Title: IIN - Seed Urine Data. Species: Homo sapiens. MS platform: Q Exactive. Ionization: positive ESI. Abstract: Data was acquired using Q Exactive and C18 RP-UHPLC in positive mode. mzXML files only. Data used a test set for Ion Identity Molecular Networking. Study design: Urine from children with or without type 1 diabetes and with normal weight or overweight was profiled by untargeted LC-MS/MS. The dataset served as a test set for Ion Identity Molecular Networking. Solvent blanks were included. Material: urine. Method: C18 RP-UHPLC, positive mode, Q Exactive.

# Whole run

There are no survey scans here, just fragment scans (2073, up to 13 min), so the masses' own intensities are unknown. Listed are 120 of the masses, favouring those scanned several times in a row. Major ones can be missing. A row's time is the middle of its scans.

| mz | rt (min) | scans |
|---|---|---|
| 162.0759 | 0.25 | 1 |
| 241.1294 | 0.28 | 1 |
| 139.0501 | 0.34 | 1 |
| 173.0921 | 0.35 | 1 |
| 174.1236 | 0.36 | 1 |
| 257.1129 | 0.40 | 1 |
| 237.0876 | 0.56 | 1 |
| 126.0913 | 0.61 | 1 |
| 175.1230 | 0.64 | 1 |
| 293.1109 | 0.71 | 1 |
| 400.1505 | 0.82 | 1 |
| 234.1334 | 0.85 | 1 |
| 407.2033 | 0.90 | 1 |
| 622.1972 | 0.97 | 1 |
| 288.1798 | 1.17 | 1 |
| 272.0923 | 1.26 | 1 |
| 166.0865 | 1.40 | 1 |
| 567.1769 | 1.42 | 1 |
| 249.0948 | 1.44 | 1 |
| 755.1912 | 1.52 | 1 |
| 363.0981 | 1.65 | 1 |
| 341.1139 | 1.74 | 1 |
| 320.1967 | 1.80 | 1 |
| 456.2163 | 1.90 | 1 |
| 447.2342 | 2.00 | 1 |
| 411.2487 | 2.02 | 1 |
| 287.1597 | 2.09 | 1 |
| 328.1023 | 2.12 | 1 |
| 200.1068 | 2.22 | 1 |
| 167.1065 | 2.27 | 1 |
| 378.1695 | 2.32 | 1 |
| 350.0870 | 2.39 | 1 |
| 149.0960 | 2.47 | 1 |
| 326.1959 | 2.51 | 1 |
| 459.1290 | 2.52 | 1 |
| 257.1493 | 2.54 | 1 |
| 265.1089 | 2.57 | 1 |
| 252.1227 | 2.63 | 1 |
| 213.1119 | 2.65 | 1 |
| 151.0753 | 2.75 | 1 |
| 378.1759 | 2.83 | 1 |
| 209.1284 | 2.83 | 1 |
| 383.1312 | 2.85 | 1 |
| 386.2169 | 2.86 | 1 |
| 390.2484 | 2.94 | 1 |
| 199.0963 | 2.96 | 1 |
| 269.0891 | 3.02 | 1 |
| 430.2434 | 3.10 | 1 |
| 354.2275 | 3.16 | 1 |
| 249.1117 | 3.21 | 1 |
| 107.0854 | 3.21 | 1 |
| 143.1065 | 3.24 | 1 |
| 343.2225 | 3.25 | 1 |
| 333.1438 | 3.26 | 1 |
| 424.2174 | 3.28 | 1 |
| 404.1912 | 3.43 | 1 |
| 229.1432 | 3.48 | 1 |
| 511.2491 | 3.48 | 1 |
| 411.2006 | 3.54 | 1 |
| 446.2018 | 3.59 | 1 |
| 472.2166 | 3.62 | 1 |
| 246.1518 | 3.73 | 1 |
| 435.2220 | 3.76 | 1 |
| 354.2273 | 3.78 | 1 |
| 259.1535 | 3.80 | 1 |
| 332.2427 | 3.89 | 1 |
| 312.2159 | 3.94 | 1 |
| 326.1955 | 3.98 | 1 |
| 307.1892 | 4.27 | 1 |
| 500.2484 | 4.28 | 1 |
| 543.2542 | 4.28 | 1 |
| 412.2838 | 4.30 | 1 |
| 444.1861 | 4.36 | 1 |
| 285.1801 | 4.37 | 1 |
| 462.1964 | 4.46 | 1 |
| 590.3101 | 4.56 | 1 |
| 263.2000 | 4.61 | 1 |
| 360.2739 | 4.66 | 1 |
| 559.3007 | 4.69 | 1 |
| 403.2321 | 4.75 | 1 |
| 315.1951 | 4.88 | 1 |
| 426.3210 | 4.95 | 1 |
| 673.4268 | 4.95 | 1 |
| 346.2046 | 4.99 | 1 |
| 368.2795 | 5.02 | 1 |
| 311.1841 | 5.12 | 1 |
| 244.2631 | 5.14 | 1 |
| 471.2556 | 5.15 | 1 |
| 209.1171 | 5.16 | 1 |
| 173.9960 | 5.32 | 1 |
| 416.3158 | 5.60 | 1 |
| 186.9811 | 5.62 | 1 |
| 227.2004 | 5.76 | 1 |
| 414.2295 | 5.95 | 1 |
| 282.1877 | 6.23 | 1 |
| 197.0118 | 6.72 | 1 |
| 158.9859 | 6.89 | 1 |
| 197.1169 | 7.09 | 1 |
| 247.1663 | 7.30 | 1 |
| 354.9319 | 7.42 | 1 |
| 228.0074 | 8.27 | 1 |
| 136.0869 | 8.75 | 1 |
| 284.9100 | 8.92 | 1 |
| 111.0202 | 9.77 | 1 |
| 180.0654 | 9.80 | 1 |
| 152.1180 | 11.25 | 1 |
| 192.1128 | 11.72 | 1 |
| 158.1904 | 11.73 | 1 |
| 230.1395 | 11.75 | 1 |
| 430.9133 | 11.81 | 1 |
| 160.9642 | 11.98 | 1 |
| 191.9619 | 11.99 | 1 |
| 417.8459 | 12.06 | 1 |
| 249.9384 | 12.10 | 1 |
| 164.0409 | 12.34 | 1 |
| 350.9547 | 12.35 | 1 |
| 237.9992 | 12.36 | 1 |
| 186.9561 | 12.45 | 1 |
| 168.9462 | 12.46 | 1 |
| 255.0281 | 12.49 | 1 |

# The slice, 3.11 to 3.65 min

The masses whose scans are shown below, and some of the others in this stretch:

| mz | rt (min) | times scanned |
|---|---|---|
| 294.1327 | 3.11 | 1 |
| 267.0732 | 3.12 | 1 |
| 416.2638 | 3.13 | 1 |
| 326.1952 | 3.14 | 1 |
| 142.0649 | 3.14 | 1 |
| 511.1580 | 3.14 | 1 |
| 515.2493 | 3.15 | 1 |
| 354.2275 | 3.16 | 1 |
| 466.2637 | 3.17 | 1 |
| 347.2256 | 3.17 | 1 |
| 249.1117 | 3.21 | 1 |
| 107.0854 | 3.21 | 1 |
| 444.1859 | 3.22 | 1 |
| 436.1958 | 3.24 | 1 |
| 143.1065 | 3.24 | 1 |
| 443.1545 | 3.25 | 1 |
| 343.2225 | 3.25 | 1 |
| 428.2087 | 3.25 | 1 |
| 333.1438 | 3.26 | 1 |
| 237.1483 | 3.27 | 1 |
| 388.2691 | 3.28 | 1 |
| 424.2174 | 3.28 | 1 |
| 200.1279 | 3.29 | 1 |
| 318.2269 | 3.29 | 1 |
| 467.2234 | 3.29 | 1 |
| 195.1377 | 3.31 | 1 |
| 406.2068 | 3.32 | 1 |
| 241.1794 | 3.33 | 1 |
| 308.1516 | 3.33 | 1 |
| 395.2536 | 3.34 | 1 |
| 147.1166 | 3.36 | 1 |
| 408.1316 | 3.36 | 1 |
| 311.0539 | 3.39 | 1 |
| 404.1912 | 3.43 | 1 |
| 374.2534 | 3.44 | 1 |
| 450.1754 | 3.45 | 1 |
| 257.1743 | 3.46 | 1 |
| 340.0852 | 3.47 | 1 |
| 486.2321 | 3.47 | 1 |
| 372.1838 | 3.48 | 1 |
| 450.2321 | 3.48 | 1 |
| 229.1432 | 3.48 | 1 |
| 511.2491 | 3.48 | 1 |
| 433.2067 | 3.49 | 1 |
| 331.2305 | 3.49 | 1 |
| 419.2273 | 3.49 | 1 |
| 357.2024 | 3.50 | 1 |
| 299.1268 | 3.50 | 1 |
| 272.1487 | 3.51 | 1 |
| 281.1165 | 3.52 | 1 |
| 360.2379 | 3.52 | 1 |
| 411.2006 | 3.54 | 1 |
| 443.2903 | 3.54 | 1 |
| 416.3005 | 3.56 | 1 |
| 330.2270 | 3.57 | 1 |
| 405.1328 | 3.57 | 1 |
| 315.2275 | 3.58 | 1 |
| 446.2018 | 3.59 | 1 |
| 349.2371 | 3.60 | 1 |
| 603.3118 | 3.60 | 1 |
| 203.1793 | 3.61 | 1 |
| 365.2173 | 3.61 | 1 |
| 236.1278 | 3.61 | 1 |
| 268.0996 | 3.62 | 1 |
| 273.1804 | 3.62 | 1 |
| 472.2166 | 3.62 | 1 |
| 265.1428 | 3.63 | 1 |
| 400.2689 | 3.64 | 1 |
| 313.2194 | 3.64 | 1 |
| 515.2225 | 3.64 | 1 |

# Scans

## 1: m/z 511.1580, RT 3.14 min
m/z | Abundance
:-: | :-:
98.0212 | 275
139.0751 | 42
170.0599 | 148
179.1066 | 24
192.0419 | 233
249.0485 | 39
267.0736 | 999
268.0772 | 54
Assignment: Tentative composition C26H24N4NaO6+.
Assigned peaks:
267.0736 = C13H12N2NaO3+
192.0419 = C11H7NNaO+
170.0599 = C11H8NO+
139.0751 = C8H11O2+
98.0212 = C2H5NNaO2+

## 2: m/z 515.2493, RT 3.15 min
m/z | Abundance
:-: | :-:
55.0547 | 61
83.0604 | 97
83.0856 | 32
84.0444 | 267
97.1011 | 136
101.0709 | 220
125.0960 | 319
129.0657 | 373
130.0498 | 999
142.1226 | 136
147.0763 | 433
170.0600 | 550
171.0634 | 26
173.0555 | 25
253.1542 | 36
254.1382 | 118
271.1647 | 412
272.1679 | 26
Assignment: Tentative composition C26H35N4O7+. Likely class: Carboxylic acids and derivatives.
Assigned peaks:
271.1647 = C13H23N2O4+
254.1382 = C13H20NO4+
170.0600 = C11H8NO+
147.0763 = C5H11N2O3+
142.1226 = C8H16NO+
130.0498 = C5H8NO3+
129.0657 = C5H9N2O2+
125.0960 = C8H13O+
101.0709 = C4H9N2O+
97.1011 = C7H13+
84.0444 = C4H6NO+
83.0604 = C4H7N2+
55.0547 = C4H7+

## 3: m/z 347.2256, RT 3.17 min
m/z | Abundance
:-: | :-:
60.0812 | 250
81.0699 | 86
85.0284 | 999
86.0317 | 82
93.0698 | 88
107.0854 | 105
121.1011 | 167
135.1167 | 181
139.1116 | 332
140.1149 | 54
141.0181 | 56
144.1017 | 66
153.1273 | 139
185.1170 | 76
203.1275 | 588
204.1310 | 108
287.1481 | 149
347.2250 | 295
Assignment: Small ions: 153.1273 C10H17O+, 144.1017 C7H14NO2+, 139.1116 C9H15O+, 135.1167 C10H15+, 121.1011 C9H13+, 107.0854 C8H11+, 93.0698 C7H9+, 85.0284 C4H5O2+, 81.0699 C6H9+, 60.0812 C3H10N+. Often a marker: 85.0284 (the acylcarnitine marker); isomers are possible. Formula: undetermined. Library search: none.

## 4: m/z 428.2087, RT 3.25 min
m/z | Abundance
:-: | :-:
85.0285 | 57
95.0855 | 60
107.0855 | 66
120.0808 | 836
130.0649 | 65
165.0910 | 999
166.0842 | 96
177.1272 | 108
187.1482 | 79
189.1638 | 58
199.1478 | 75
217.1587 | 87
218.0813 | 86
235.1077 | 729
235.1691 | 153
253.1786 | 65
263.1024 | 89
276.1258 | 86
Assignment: Ion C21H34NO6S+, likely [M+H]+ of C21H33NO6S; structure open.
Possible structures for C21H33NO6S [M+H]+ (probability):
Cc1c(C)c2c(c(C)c1O)CCC(C)(CCCC(C)C(=O)NCCS(=O)(=O)O)O2 (in silico) (0.12)
other (0.88)
Assigned peaks:
276.1258 = C12H22NO4S+ (loss of C9H12O2)
253.1786 = C15H25O3+ (loss of C6H9NO3S)
235.1691 = C15H23O2+ (loss of C6H11NO4S)
218.0813 = C12H12NO3+
217.1587 = C15H21O+
199.1478 = C15H19+
189.1638 = C14H21+
187.1482 = C14H19+
177.1272 = C12H17O+
165.0910 = C10H13O2+
130.0649 = C9H8N+
120.0808 = C8H10N+
107.0855 = C8H11+
95.0855 = C7H11+
85.0285 = C4H5O2+

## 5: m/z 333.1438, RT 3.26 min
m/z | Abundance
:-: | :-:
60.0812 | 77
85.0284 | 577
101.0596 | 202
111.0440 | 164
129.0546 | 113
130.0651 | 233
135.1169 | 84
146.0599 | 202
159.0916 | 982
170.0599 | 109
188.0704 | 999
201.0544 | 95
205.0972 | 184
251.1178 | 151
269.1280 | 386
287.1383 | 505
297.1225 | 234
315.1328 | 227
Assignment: Ion C17H21N2O5+, likely [M+H]+ of C17H20N2O5; structure open. Likely class: Carboxylic acids and derivatives.
Possible structures for C17H20N2O5 [M+H]+ (probability):
O=C(O)CCCCC(=O)NC(Cc1c[nH]c2ccccc12)C(=O)O (in silico) (0.10)
other (0.90)
Assigned peaks:
315.1328 = C17H19N2O4+ (loss of H2O)
297.1225 = C17H17N2O3+ (loss of 2 H2O)
287.1383 = C16H19N2O3+ (loss of CH2O2)
269.1280 = C16H17N2O2+ (loss of CH2O2 + H2O)
251.1178 = C16H15N2O+
205.0972 = C11H13N2O2+ (loss of C6H8O3)
201.0544 = C12H9O3+ (loss of C5H12N2O2)
188.0704 = C11H10NO2+ (loss of C6H11NO3)
170.0599 = C11H8NO+ (loss of C6H13NO4)
159.0916 = C10H11N2+ (loss of C7H10O5)
146.0599 = C9H8NO+ (loss of C8H13NO4)
135.1169 = C10H15+ (loss of C7H6N2O5)
130.0651 = C9H8N+
129.0546 = C6H9O3+
111.0440 = C6H7O2+
101.0596 = C5H9O2+
85.0284 = C4H5O2+
60.0812 = C3H10N+

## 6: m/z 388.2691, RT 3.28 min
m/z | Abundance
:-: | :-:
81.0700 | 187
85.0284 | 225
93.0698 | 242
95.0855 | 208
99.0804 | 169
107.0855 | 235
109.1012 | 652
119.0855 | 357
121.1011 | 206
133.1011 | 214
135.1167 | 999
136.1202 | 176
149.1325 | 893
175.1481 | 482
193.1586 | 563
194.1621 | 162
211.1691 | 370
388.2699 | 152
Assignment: Ion formula C20H38NO6+; adduct and structure open. This scan alone may not settle the call.
Assigned peaks:
388.2699 = C20H38NO6+ precursor
211.1691 = C13H23O2+ (loss of C7H15NO4)
193.1586 = C13H21O+ (loss of C7H17NO5)
175.1481 = C13H19+
149.1325 = C11H17+
135.1167 = C10H15+
133.1011 = C10H13+
121.1011 = C9H13+
119.0855 = C9H11+
109.1012 = C8H13+
107.0855 = C8H11+
99.0804 = C6H11O+
95.0855 = C7H11+
93.0698 = C7H9+
85.0284 = C4H5O2+
81.0700 = C6H9+

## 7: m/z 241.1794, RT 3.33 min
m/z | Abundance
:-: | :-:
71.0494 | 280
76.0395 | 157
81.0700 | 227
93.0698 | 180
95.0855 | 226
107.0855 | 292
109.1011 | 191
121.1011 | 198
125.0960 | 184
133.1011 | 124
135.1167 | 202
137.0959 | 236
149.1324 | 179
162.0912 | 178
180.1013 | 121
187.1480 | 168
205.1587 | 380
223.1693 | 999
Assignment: Ion C14H25O3+, likely [M+H]+ of C14H24O3; structure open.
Assigned peaks:
223.1693 = C14H23O2+ (loss of H2O)
205.1587 = C14H21O+ (loss of 2 H2O)
187.1480 = C14H19+ (loss of 3 H2O)
149.1324 = C11H17+ (loss of C3H8O3)
137.0959 = C9H13O+ (loss of C5H12O2)
135.1167 = C10H15+ (loss of C4H10O3)
125.0960 = C8H13O+ (loss of C6H12O2)
121.1011 = C9H13+ (loss of C5H12O3)
109.1011 = C8H13+ (loss of C6H12O3)
107.0855 = C8H11+ (loss of C6H14O3)
95.0855 = C7H11+ (loss of C7H14O3)
93.0698 = C7H9+ (loss of C7H16O3)
81.0700 = C6H9+ (loss of C8H16O3)
71.0494 = C4H7O+ (loss of C10H18O2)

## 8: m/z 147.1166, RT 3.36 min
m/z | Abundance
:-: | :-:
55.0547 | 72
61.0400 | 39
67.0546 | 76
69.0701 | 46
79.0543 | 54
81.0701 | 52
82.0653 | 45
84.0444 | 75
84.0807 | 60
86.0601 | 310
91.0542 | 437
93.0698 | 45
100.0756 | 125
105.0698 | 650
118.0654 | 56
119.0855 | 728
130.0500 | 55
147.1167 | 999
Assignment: Ion formula C11H15+; adduct and structure open. This scan alone may not settle the call.
Assigned peaks:
147.1167 = C11H15+ precursor
119.0855 = C9H11+ (loss of C2H4)
105.0698 = C8H9+ (loss of C3H6)
93.0698 = C7H9+ (loss of C4H6)
91.0542 = C7H7+ (loss of C4H8)
81.0701 = C6H9+ (loss of C5H6)
79.0543 = C6H7+ (loss of C5H8)
69.0701 = C5H9+ (loss of C6H6)
67.0546 = C5H7+ (loss of C6H8)
55.0547 = C4H7+ (loss of C7H8)

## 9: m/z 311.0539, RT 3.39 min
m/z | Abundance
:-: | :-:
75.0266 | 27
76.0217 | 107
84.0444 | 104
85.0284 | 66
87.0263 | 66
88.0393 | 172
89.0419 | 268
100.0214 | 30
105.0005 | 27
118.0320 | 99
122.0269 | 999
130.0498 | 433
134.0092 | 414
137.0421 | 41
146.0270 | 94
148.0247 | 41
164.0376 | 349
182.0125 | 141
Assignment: [M+H]+ of C10H18N2O3S3; best candidate, uncertain: CSCCCNC(=S)SCC(NC(C)=O)C(=O)O. Likely class: Carboxylic acids and derivatives.
Possible structures for C10H18N2O3S3 [M+H]+ (probability):
CSCCCNC(=S)SCC(NC(C)=O)C(=O)O (0.64)
other (0.36)
Assigned peaks:
182.0125 = C5H12NS3+ (loss of C5H7NO3)
164.0376 = C5H10NO3S+ (loss of C5H9NS2)
148.0247 = C5H10NS2+ (loss of C5H9NO3S)
146.0270 = C5H8NO2S+ (loss of C5H11NOS2)
137.0421 = C8H9S+
134.0092 = C4H8NS2+ (loss of C6H11NO3S)
130.0498 = C5H8NO3+ (loss of C5H11NS3)
122.0269 = C3H8NO2S+ (loss of C7H11NOS2)
118.0320 = C4H8NOS+ (loss of C6H11NO2S2)
89.0419 = C4H9S+
88.0393 = C3H6NO2+
87.0263 = C4H7S+
85.0284 = C4H5O2+
84.0444 = C4H6NO+
76.0217 = C2H6NS+

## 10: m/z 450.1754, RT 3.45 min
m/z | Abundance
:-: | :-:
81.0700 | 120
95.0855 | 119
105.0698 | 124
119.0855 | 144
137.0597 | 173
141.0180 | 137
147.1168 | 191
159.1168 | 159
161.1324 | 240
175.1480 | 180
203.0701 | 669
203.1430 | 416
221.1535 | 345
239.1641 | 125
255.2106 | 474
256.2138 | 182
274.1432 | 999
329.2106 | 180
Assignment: Ion C22H28NO9+, likely [M+H]+ of C22H27NO9; structure open. This scan alone may not settle the call.
Possible structures for C22H27NO9 [M+H]+ (probability):
O=C(O)C1OC(Oc2cc(C=CC=CC(=O)N3CCCCC3)ccc2O)C(O)C(O)C1O (0.16)
O=C(O)C1OC(Oc2ccc(C=CC=CC(=O)N3CCCCC3)cc2O)C(O)C(O)C1O (in silico) (0.06)
other (0.78)
Assigned peaks:
274.1432 = C16H20NO3+ (loss of C6H8O6)
255.2106 = C19H27+ (loss of C3HNO9)
239.1641 = C14H23O3+
221.1535 = C14H21O2+
203.1430 = C14H19O+
203.0701 = C12H11O3+
175.1480 = C13H19+
161.1324 = C12H17+
159.1168 = C12H15+
147.1168 = C11H15+
141.0180 = C6H5O4+
137.0597 = C8H9O2+
119.0855 = C9H11+
105.0698 = C8H9+
95.0855 = C7H11+
81.0700 = C6H9+

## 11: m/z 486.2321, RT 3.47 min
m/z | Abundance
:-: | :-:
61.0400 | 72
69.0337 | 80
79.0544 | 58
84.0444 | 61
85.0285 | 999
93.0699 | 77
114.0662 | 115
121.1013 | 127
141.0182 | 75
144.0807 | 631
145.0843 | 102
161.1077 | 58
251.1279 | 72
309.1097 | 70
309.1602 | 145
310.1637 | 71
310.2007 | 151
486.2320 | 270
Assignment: Tentative composition C21H37NNaO10+. Another ion of the same compound would help confirm this.
Assigned peaks:
486.2320 = C21H37NNaO10+ precursor
310.2007 = C17H28NO4+ (loss of C4H9NaO6)
251.1279 = C14H19O4+
144.0807 = C10H10N+
141.0182 = C6H5O4+
121.1013 = C9H13+
93.0699 = C7H9+
85.0285 = C4H5O2+
84.0444 = C4H6NO+
79.0544 = C6H7+
69.0337 = C4H5O+

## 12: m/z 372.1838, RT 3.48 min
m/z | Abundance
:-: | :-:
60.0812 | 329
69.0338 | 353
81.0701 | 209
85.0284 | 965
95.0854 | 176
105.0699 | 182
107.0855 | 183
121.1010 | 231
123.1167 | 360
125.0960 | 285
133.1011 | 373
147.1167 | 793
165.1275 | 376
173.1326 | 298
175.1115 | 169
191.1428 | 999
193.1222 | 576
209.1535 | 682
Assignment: Ion C18H30NO5S+, likely [M+H]+ of C18H29NO5S; structure open. Likely class: Carboxylic acids and derivatives.
Assigned peaks:
209.1535 = C13H21O2+ (loss of C5H9NO3S)
193.1222 = C12H17O2+ (loss of C6H13NO3S)
191.1428 = C13H19O+ (loss of C5H11NO4S)
175.1115 = C12H15O+ (loss of C6H15NO4S)
173.1326 = C13H17+ (loss of C5H13NO5S)
165.1275 = C11H17O+
147.1167 = C11H15+
133.1011 = C10H13+
125.0960 = C8H13O+
123.1167 = C9H15+
121.1010 = C9H13+
107.0855 = C8H11+
105.0699 = C8H9+
95.0854 = C7H11+
85.0284 = C4H5O2+
81.0701 = C6H9+
69.0338 = C4H5O+
60.0812 = C3H10N+

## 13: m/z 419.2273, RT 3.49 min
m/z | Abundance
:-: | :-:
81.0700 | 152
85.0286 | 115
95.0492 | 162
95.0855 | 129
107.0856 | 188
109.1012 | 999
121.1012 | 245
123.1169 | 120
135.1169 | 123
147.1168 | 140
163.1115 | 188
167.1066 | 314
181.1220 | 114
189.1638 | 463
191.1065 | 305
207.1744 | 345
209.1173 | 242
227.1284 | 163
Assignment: Tentative composition C20H35O9+.
Assigned peaks:
227.1284 = C12H19O4+ (loss of C8H16O5)
209.1173 = C12H17O3+
207.1744 = C14H23O+
191.1065 = C12H15O2+
189.1638 = C14H21+
181.1220 = C11H17O2+
167.1066 = C10H15O2+
163.1115 = C11H15O+
147.1168 = C11H15+
135.1169 = C10H15+
123.1169 = C9H15+
121.1012 = C9H13+
109.1012 = C8H13+
107.0856 = C8H11+
95.0855 = C7H11+
95.0492 = C6H7O+
85.0286 = C4H5O2+
81.0700 = C6H9+

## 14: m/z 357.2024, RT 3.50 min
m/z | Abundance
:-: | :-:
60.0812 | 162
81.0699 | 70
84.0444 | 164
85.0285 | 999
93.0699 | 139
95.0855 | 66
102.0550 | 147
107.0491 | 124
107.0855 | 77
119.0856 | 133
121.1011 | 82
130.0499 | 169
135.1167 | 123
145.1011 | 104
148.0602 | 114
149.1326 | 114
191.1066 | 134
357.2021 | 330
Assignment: Small ions: 149.1326 C11H17+, 145.1011 C11H13+, 135.1167 C10H15+, 130.0499 C5H8NO3+, 121.1011 C9H13+, 119.0856 C9H11+, 107.0855 C8H11+, 107.0491 C7H7O+, 102.0550 C4H8NO2+, 95.0855 C7H11+, 93.0699 C7H9+, 85.0285 C4H5O2+, 84.0444 C4H6NO+, 81.0699 C6H9+, 60.0812 C3H10N+. Often a marker: 85.0285 (the acylcarnitine marker), 84.0444 (glutamate or glutamine fragment); isomers are possible. Formula candidates: C17H29N2O6+, score 0.35. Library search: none.

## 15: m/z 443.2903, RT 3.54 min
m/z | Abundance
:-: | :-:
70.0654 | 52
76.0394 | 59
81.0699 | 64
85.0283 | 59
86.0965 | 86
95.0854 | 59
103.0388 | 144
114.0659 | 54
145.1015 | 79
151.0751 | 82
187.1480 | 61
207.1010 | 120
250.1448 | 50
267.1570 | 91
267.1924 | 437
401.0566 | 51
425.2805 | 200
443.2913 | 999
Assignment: Losses from the precursor: H2O to 425.2805. Small ions: 145.1015 C11H13+, 114.0659 C4H8N3O+, 103.0388 C4H7O3+, 95.0854 C7H11+, 86.0965 C5H12N+, 85.0283 C4H5O2+, 81.0699 C6H9+, 76.0394 C2H6NO2+, 70.0654 C4H8N+. Often a marker: 86.0965 (leucine or isoleucine immonium); isomers are possible. Formula: undetermined. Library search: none.

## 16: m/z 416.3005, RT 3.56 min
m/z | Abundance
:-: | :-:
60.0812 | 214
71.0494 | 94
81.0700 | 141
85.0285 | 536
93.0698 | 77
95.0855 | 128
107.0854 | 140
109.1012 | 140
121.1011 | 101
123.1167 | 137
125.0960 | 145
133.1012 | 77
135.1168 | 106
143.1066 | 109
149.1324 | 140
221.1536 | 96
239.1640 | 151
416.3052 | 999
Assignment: Fragments are those of a acylcarnitine. Mass fits CAR 15:1;O2, C22H41NO6, as [M+H]+.
Assigned peaks:
416.3052 = C22H42NO6+ precursor
239.1640 = C14H23O3+ (loss of C8H19NO3)
221.1536 = C14H21O2+
149.1324 = C11H17+
143.1066 = C8H15O2+
135.1168 = C10H15+
133.1012 = C10H13+
125.0960 = C8H13O+
123.1167 = C9H15+
121.1011 = C9H13+
109.1012 = C8H13+
107.0854 = C8H11+
95.0855 = C7H11+
93.0698 = C7H9+
85.0285 = C4H5O2+
81.0700 = C6H9+
71.0494 = C4H7O+
60.0812 = C3H10N+

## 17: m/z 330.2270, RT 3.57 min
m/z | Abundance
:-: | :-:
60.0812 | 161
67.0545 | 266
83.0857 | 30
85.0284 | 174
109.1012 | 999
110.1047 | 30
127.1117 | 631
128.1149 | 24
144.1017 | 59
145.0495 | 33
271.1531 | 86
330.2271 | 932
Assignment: Ion C17H32NO5+, likely [M+H]+ of C17H31NO5; structure open.
Assigned peaks:
330.2271 = C17H32NO5+ precursor
271.1531 = C14H23O5+ (loss of C3H9N)
144.1017 = C7H14NO2+ (loss of C10H18O3)
127.1117 = C8H15O+
109.1012 = C8H13+
85.0284 = C4H5O2+
67.0545 = C5H7+
60.0812 = C3H10N+

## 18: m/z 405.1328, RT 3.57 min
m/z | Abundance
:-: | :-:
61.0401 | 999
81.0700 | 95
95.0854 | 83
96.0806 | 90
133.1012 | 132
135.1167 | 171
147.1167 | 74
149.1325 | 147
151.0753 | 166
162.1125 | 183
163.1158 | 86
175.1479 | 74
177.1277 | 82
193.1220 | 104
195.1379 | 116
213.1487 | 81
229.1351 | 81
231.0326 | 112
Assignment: Small ions: 162.1125 C7H16NO3+, 149.1325 C11H17+, 147.1167 C11H15+, 135.1167 C10H15+, 133.1012 C10H13+, 96.0806 C6H10N+, 95.0854 C7H11+, 81.0700 C6H9+. Formula candidates: C16H25N2O8S+, score 0.11. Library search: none.

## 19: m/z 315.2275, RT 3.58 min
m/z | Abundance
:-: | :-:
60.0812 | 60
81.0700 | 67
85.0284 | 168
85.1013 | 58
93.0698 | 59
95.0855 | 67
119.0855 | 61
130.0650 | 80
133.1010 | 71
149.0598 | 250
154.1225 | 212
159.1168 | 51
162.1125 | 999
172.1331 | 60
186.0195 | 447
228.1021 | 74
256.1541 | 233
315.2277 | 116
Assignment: Losses from the precursor: C3H9N to 256.1541. Small ions: 172.1331 C9H18NO2+, 162.1125 C7H16NO3+, 154.1225 C9H16NO+, 133.1010 C10H13+, 119.0855 C9H11+, 95.0855 C7H11+, 93.0698 C7H9+, 85.1013 C6H13+, 85.0284 C4H5O2+, 81.0700 C6H9+, 60.0812 C3H10N+. Often a marker: 85.0284 (the acylcarnitine marker); isomers are possible. Formula: undetermined. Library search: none.

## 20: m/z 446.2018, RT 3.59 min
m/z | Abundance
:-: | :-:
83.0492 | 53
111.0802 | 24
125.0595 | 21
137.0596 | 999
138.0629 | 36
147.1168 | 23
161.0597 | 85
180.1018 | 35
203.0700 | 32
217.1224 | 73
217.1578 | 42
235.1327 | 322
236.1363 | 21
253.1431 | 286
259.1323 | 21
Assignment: Ion C20H32NO10+, likely [M+NH4]+ of C20H28O10; structure open.
Assigned peaks:
253.1431 = C14H21O4+ (loss of C6H11NO6)
235.1327 = C14H19O3+
217.1578 = C15H21O+
217.1224 = C14H17O2+
161.0597 = C10H9O2+
137.0596 = C8H9O2+
83.0492 = C5H7O+

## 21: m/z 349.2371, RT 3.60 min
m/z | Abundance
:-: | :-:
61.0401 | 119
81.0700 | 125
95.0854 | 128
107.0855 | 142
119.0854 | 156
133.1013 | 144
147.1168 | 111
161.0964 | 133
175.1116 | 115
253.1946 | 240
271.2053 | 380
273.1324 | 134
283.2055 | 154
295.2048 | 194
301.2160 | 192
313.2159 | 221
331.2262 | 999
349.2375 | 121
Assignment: Ion formula C21H33O4+; adduct and structure open. Likely class: Steroids and steroid derivatives.
Assigned peaks:
349.2375 = C21H33O4+ precursor
331.2262 = C21H31O3+ (loss of H2O)
313.2159 = C21H29O2+ (loss of 2 H2O)
301.2160 = C20H29O2+ (loss of CH4O2)
295.2048 = C21H27O+ (loss of 3 H2O)
283.2055 = C20H27O+
271.2053 = C19H27O+ (loss of C2H6O3)
253.1946 = C19H25+
175.1116 = C12H15O+ (loss of C9H18O3)
161.0964 = C11H13O+ (loss of C10H20O3)
147.1168 = C11H15+
133.1013 = C10H13+
119.0854 = C9H11+
107.0855 = C8H11+
95.0854 = C7H11+
81.0700 = C6H9+

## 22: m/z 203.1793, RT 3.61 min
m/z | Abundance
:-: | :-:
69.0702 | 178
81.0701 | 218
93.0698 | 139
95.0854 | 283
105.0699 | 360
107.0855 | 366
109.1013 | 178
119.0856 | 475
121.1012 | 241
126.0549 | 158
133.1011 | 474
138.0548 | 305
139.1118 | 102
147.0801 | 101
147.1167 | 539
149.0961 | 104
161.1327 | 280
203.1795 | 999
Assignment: Ion formula C15H23+; adduct and structure open.
Assigned peaks:
203.1795 = C15H23+ precursor
161.1327 = C12H17+ (loss of C3H6)
147.1167 = C11H15+ (loss of C4H8)
133.1011 = C10H13+ (loss of C5H10)
121.1012 = C9H13+ (loss of C6H10)
119.0856 = C9H11+ (loss of C6H12)
109.1013 = C8H13+ (loss of C7H10)
107.0855 = C8H11+ (loss of C7H12)
105.0699 = C8H9+ (loss of C7H14)
95.0854 = C7H11+ (loss of C8H12)
93.0698 = C7H9+ (loss of C8H14)
81.0701 = C6H9+ (loss of C9H14)
69.0702 = C5H9+ (loss of C10H14)

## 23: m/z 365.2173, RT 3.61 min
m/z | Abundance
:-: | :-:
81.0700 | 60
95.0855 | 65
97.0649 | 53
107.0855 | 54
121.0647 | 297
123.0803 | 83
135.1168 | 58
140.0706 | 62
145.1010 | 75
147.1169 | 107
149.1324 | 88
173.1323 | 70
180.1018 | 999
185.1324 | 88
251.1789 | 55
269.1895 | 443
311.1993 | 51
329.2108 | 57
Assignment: Small ions: 149.1324 C11H17+, 147.1169 C11H15+, 145.1010 C11H13+, 140.0706 C7H10NO2+, 135.1168 C10H15+, 123.0803 C8H11O+, 121.0647 C8H9O+, 107.0855 C8H11+, 97.0649 C6H9O+, 95.0855 C7H11+, 81.0700 C6H9+. Formula candidates: C18H29N4O4+, score 0.11. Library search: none.

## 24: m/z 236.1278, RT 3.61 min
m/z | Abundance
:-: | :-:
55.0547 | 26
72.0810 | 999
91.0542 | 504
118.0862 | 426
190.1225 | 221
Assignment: Level 2: C13H17NO3 | [M+H]+ | CC(C)C(NC(=O)Cc1ccccc1)C(=O)O.
Assigned peaks:
190.1225 = C12H16NO+ (loss of CH2O2)
118.0862 = C5H12NO2+ (*NC(C(=O)O)C(C)C)
91.0542 = C7H7+ benzyl/tropylium
72.0810 = C4H10N+ valine immonium
55.0547 = C4H7+ (loss of C9H11NO3)

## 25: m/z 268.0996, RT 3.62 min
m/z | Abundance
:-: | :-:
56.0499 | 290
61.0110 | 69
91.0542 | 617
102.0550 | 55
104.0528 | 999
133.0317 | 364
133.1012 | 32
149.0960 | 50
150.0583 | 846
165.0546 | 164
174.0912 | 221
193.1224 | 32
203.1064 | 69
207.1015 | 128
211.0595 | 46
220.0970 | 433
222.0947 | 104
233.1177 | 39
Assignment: Level 2: C13H17NO3S | [M+H]+ | CSCCC(NC(=O)Cc1ccccc1)C(=O)O.
Assigned peaks:
222.0947 = C12H16NOS+ (loss of CH2O2)
220.0970 = C12H14NO3+ (loss of CH4S)
174.0912 = C11H12NO+ (loss of C2H6O2S)
150.0583 = C5H12NO2S+ (*NC(CCSC)C(=O)O)
133.0317 = C5H9O2S+ (*C(CCSC)C(=O)O)
104.0528 = C4H10NS+ (loss of C9H8O3)
102.0550 = C4H8NO2+ (loss of C9H10OS)
91.0542 = C7H7+ benzyl/tropylium
61.0110 = C2H5S+
56.0499 = C3H6N+

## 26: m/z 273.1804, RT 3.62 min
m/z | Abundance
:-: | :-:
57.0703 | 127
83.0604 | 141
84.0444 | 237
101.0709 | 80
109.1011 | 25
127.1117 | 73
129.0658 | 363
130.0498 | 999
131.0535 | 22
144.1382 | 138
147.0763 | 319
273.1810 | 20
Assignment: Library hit: CCCCCCCC(=O)NC(CCC(N)=O)C(=O)O; C13H24N2O4; [M+H]+.
Assigned peaks:
273.1810 = C13H25N2O4+ precursor
147.0763 = C5H11N2O3+ (*NC(CCC(N)=O)C(=O)O)
144.1382 = C8H18NO+ (*NC(=O)CCCCCCC)
130.0498 = C5H8NO3+ (*C(CCC(N)=O)C(=O)O)
129.0658 = C5H9N2O2+ (loss of C8H16O2)
127.1117 = C8H15O+ (*C(=O)CCCCCCC)
109.1011 = C8H13+ (loss of C5H12N2O4)
101.0709 = C4H9N2O+ (loss of C9H16O3)
84.0444 = C4H6NO+ (loss of C9H19NO3)
83.0604 = C4H7N2+ (loss of C9H18O4)
57.0703 = C4H9+ (*CCCC)

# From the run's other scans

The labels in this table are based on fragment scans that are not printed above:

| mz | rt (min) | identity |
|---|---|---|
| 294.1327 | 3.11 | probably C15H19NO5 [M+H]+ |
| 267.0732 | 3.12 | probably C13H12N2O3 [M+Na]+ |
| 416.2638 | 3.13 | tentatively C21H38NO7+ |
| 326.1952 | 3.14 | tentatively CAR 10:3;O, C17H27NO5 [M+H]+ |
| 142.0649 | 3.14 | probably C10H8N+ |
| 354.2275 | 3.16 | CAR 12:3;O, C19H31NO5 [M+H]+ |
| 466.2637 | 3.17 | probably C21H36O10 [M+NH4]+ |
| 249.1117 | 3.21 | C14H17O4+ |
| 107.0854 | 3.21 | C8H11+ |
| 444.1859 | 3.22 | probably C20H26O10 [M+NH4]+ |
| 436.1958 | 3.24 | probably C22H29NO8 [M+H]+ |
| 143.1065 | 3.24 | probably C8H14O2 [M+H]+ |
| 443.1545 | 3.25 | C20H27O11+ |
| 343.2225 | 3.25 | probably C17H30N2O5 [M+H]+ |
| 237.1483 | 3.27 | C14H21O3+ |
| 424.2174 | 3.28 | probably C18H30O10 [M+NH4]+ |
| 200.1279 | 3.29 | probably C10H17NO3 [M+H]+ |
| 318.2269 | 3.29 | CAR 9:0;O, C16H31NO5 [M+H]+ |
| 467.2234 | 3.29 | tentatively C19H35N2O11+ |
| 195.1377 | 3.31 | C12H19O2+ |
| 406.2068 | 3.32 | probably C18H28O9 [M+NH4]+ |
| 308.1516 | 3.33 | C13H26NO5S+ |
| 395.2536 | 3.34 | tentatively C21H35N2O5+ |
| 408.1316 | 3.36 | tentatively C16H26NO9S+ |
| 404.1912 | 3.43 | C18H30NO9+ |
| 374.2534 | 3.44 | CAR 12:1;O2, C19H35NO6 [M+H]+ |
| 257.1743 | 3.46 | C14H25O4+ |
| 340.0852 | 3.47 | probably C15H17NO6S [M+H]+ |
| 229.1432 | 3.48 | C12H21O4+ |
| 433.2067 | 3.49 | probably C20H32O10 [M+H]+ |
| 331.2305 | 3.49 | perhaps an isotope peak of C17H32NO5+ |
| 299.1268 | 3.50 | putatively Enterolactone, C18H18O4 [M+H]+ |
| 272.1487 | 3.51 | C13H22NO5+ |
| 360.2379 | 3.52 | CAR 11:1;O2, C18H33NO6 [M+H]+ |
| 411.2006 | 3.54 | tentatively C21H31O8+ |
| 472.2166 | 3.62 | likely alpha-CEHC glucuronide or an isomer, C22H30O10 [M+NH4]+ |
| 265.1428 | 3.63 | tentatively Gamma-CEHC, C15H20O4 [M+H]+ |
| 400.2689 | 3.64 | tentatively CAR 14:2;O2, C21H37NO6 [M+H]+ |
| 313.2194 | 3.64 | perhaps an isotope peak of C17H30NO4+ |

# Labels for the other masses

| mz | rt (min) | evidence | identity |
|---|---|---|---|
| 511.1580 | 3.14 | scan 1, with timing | probably [2M+Na]+ of the molecule that gives 267.0732 (C13H12N2O3) |
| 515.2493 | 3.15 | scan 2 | tentatively C26H35N4O7+ |
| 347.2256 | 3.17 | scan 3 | no label |
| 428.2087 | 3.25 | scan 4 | probably C21H33NO6S [M+H]+ |
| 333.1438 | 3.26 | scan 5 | probably C17H20N2O5 [M+H]+ |
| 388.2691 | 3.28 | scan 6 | probably C20H38NO6+ |
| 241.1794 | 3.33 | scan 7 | probably C14H24O3 [M+H]+ |
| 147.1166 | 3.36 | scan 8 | probably C11H15+ |
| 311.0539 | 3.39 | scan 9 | tentatively CSCCCNC(=S)SCC(NC(C)=O)C(=O)O, C10H18N2O3S3 [M+H]+ |
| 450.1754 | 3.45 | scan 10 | probably C22H27NO9 [M+H]+ |
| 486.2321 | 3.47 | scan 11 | tentatively C21H37NNaO10+ |
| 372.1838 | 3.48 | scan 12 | probably C18H29NO5S [M+H]+ |
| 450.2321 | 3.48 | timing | probably [M+NH4]+ of the molecule that gives 433.2067 (C20H32O10) |
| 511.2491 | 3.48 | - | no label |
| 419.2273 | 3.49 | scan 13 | tentatively C20H35O9+ |
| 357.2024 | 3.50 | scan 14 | no label |
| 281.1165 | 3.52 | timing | probably [M+H-H2O]+ of the molecule that gives 299.1268 (putatively Enterolactone) |
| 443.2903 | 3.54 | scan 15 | no label |
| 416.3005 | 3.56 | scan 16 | CAR 15:1;O2, C22H41NO6 [M+H]+ |
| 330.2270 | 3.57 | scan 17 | probably C17H31NO5 [M+H]+ |
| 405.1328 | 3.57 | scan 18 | no label |
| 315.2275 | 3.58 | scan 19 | no label |
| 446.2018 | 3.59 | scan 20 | probably C20H28O10 [M+NH4]+ |
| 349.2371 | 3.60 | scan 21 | C21H33O4+ |
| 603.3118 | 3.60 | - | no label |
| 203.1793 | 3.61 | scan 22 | C15H23+ |
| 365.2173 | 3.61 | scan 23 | no label |
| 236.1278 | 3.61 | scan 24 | putatively CC(C)C(NC(=O)Cc1ccccc1)C(=O)O, C13H17NO3 [M+H]+ |
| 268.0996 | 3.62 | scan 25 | putatively CSCCC(NC(=O)Cc1ccccc1)C(=O)O, C13H17NO3S [M+H]+ |
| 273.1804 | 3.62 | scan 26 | putatively CCCCCCCC(=O)NC(CCC(N)=O)C(=O)O, C13H24N2O4 [M+H]+ |
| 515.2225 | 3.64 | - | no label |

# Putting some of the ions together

- At 3.12 min, 2 masses probably come from one molecule, C13H12N2O3: 267.0732 [M+Na]+ and 511.1580 [2M+Na]+.
- At 3.49 min, 2 masses probably come from one molecule, C20H32O10: 433.2067 [M+H]+ and 450.2321 [M+NH4]+.
- At 3.50 min, 2 masses probably come from one molecule, putatively Enterolactone (C18H18O4): 299.1268 [M+H]+ and 281.1165 [M+H-H2O]+.